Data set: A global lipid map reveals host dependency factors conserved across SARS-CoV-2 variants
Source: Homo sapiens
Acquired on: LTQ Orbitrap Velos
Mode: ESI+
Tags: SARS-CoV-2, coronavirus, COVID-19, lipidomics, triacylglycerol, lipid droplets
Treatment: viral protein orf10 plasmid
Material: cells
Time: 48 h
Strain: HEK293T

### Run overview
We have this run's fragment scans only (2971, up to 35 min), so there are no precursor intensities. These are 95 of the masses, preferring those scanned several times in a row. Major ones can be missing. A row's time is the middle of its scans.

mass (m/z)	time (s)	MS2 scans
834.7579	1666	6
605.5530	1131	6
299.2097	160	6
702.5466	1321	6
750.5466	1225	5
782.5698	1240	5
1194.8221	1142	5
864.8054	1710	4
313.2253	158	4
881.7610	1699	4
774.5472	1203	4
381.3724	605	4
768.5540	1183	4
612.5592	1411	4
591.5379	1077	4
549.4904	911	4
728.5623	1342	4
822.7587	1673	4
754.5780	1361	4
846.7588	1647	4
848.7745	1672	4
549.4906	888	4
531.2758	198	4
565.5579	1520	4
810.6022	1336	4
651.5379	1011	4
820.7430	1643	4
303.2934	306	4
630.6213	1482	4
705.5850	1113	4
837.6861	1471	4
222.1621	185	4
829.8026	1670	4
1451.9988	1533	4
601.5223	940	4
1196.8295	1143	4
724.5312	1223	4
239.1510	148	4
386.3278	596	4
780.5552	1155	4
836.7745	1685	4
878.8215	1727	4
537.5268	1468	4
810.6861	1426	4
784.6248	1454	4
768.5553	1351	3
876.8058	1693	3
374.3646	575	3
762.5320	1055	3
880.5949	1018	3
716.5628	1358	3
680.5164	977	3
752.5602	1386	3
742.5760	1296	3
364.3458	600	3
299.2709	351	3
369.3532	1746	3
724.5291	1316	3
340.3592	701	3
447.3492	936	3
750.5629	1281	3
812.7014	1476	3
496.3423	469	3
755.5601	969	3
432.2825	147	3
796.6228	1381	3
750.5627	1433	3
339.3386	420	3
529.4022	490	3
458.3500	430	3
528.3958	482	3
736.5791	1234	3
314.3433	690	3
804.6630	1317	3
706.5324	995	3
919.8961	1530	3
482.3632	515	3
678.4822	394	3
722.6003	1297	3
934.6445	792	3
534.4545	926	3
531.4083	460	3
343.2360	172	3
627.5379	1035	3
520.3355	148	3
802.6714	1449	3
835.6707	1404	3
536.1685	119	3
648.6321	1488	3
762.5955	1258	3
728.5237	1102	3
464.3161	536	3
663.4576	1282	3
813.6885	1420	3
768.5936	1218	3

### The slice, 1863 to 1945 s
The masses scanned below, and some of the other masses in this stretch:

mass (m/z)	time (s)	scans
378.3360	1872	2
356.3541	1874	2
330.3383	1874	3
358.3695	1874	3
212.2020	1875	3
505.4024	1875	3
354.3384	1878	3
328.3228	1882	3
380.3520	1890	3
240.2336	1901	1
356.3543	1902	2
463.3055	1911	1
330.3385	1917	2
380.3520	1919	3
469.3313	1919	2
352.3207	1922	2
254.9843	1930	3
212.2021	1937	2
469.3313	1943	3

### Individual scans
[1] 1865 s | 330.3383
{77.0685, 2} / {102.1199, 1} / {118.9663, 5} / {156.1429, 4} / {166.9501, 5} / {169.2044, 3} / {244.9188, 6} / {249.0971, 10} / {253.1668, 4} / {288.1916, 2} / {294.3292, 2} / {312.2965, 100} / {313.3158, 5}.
Ion formula probably C20H44NO2+. Some main peaks are unassigned, so the spectrum may be mixed.

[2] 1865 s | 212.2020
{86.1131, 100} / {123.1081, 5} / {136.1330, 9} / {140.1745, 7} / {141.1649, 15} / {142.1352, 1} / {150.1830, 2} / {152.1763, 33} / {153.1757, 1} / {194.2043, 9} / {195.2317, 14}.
Ion formula probably C13H26NO+. Some main peaks are unassigned, so the spectrum may be mixed.

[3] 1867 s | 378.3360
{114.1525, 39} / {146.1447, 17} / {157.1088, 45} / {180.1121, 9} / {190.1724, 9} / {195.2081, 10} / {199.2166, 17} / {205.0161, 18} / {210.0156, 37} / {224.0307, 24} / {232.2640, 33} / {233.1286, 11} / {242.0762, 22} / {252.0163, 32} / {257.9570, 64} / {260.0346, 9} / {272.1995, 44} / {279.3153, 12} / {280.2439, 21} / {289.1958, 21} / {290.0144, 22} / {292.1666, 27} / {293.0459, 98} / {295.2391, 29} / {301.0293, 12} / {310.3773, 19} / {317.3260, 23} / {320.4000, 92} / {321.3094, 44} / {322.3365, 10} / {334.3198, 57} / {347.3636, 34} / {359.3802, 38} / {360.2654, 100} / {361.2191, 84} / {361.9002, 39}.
Ion formula C22H45NNaO2+; adduct and structure open. Another ion of the same compound would help confirm this. Some main peaks are unassigned, so the spectrum may be mixed.

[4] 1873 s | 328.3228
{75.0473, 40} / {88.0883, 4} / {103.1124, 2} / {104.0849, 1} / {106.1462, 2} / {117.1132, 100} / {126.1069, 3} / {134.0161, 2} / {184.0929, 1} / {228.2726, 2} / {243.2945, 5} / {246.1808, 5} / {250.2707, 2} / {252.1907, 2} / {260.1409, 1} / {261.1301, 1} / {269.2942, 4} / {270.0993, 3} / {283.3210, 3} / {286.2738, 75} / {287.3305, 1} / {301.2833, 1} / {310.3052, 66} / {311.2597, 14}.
Ion formula probably C20H42NO2+. Some main peaks are unassigned, so the spectrum may be mixed.

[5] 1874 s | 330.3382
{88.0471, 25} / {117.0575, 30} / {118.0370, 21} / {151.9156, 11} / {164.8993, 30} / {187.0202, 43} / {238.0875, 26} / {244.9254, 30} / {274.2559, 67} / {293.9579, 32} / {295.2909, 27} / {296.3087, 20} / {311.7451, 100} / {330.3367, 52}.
Ion formula probably C20H44NO2+. Some main peaks are unassigned, so the spectrum may be mixed.

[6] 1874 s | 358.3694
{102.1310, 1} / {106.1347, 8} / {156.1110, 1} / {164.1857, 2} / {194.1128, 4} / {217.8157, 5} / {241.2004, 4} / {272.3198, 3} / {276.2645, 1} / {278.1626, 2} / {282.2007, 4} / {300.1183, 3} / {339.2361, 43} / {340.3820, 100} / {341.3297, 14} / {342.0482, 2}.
Ion formula C22H48NO2+; adduct and structure open. This scan alone may not settle the call.

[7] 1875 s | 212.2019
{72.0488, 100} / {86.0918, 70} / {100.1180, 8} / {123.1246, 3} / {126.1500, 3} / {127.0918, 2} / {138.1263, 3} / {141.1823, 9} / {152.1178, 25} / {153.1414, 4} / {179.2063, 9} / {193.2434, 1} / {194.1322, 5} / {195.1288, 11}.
Ion formula probably C13H26NO+. This scan alone may not settle the call. Some main peaks are unassigned, so the spectrum may be mixed.

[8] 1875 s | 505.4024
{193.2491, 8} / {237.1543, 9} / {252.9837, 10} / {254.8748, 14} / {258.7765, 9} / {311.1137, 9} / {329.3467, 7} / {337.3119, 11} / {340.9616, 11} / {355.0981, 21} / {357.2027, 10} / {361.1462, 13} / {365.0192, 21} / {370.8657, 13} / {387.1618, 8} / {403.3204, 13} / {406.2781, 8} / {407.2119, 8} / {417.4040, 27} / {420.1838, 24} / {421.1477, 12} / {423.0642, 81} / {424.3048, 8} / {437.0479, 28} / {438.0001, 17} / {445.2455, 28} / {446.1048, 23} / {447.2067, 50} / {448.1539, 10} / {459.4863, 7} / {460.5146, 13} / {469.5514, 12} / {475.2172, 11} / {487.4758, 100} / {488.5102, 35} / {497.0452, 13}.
Ion formula probably C30H53N2O4+. This scan alone may not settle the call. Some main peaks are unassigned, so the spectrum may be mixed.

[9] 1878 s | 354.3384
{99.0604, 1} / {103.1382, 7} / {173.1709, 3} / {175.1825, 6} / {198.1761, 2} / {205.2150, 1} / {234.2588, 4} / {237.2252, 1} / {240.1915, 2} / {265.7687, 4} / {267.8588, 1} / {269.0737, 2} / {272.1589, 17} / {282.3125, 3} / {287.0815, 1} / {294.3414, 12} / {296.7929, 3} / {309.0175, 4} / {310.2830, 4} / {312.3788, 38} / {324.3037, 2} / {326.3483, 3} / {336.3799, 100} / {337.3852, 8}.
Ion formula probably C22H44NO2+. This scan alone may not settle the call. Some main peaks are unassigned, so the spectrum may be mixed.

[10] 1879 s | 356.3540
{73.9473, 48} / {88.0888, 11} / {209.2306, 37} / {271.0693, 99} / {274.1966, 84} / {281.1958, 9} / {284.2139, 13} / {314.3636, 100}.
Ion formula C22H46NO2+; adduct and structure open. Some main peaks are unassigned, so the spectrum may be mixed.

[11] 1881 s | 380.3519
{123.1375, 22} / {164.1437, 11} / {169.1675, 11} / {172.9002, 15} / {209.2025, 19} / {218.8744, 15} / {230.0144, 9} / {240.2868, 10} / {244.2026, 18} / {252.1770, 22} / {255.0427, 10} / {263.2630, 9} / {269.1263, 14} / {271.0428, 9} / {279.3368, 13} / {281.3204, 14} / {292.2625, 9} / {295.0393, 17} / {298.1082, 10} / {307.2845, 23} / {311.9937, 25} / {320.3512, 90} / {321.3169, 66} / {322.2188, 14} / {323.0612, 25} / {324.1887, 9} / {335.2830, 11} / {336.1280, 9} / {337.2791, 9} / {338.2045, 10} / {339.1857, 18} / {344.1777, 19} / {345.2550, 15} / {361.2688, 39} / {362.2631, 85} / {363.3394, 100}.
Ion formula probably C22H47NNaO2+. Another ion of the same compound would help confirm this.

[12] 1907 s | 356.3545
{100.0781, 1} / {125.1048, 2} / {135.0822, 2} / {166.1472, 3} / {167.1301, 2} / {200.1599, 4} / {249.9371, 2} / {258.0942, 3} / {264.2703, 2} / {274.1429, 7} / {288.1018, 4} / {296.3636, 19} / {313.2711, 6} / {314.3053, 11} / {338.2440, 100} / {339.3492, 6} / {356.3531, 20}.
Ion formula probably C22H46NO2+. This scan alone may not settle the call. Some main peaks are unassigned, so the spectrum may be mixed.

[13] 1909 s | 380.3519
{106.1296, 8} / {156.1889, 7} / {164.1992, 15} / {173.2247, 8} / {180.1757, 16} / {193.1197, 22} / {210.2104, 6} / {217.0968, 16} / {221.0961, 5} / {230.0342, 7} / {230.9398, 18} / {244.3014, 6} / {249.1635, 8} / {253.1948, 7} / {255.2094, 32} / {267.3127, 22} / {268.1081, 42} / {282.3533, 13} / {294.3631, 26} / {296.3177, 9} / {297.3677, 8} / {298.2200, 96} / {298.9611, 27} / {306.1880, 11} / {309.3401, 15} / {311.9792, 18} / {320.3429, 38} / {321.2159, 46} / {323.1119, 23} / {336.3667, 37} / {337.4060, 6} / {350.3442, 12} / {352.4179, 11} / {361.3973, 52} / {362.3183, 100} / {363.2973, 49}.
Ion formula probably C22H47NNaO2+. Another ion of the same compound would help confirm this.

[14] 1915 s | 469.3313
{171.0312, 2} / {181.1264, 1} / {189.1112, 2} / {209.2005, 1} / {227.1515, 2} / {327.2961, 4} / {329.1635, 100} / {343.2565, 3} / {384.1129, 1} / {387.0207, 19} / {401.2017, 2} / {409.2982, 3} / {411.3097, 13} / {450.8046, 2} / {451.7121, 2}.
Ion formula probably C28H46NaO4+. This scan alone may not settle the call. Some main peaks are unassigned, so the spectrum may be mixed.

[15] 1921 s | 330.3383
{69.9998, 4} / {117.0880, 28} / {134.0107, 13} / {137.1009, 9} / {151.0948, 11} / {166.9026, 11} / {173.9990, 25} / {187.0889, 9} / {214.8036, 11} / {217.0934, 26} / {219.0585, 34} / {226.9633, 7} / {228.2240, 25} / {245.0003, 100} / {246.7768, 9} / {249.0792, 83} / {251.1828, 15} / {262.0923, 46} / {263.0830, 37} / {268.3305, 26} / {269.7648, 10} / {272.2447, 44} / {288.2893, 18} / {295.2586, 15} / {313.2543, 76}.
Ion formula probably C20H44NO2+. Some main peaks are unassigned, so the spectrum may be mixed.

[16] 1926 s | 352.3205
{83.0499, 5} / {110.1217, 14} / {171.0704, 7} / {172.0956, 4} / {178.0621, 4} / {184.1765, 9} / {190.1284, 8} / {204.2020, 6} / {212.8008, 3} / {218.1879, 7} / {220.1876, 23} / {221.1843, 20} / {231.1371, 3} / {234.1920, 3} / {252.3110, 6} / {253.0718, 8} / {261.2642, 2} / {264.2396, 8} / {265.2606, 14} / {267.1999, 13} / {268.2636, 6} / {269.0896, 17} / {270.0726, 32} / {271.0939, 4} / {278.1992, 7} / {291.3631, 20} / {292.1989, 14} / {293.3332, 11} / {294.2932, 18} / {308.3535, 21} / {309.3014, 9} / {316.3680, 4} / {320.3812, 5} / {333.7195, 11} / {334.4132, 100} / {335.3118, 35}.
Ion formula probably C20H43NNaO2+. Another ion of the same compound would help confirm this. Some main peaks are unassigned, so the spectrum may be mixed.

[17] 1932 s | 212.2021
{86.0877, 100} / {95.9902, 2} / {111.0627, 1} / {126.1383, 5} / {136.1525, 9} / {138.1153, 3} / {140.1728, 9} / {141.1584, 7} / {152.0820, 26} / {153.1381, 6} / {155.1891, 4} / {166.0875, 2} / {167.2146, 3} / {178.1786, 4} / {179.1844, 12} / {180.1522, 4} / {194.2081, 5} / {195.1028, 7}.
Ion formula probably C13H26NO+. This scan alone may not settle the call. Some main peaks are unassigned, so the spectrum may be mixed.

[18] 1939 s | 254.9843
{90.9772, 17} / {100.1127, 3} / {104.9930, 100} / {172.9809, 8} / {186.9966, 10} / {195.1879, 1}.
Reads as salt cluster ion (C5H7O6Na4+).

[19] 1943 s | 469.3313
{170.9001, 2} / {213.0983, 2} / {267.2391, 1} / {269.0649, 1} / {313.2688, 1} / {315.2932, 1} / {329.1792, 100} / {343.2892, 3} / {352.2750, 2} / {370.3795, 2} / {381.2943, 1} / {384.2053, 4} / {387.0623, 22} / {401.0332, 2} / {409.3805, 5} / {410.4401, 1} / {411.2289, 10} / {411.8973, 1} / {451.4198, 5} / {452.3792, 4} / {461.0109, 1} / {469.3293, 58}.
Ion formula probably C28H46NaO4+. This scan alone may not settle the call. Some main peaks are unassigned, so the spectrum may be mixed.

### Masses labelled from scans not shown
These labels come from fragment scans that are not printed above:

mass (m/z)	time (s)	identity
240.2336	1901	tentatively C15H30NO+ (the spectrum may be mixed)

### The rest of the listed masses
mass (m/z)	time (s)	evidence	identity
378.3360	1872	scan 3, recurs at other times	probably C22H45NNaO2+ (the spectrum may be mixed) (perhaps background, or a peak's tail)
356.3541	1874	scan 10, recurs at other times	probably C22H46NO2+ (the spectrum may be mixed) (perhaps background, or a peak's tail)
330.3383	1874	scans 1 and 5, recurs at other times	tentatively C20H44NO2+ (the spectrum may be mixed) (perhaps background, or a peak's tail)
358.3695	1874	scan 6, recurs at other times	probably C22H48NO2+ (perhaps background, or a peak's tail)
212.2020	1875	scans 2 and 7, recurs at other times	tentatively C13H26NO+ (the spectrum may be mixed) (perhaps background, or a peak's tail)
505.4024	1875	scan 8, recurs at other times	tentatively C30H53N2O4+ (the spectrum may be mixed) (perhaps background, or a peak's tail)
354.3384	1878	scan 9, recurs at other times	tentatively C22H44NO2+ (the spectrum may be mixed) (perhaps background, or a peak's tail)
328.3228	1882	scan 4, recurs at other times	tentatively C20H42NO2+ (the spectrum may be mixed) (perhaps background, or a peak's tail)
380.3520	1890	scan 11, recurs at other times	tentatively C22H47NNaO2+ (perhaps background, or a peak's tail)
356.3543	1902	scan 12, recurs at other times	tentatively C22H46NO2+ (the spectrum may be mixed) (perhaps background, or a peak's tail)
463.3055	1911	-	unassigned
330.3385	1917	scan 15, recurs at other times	tentatively C20H44NO2+ (the spectrum may be mixed) (perhaps background, or a peak's tail)
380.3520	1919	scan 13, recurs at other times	tentatively C22H47NNaO2+ (perhaps background, or a peak's tail)
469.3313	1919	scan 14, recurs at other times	tentatively C28H46NaO4+ (the spectrum may be mixed) (perhaps background, or a peak's tail)
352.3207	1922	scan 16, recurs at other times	tentatively C20H43NNaO2+ (the spectrum may be mixed) (perhaps background, or a peak's tail)
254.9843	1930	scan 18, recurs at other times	probably a salt cluster ion (perhaps background, or a peak's tail)
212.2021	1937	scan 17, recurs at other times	tentatively C13H26NO+ (the spectrum may be mixed) (perhaps background, or a peak's tail)
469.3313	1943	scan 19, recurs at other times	tentatively C28H46NaO4+ (the spectrum may be mixed) (perhaps background, or a peak's tail)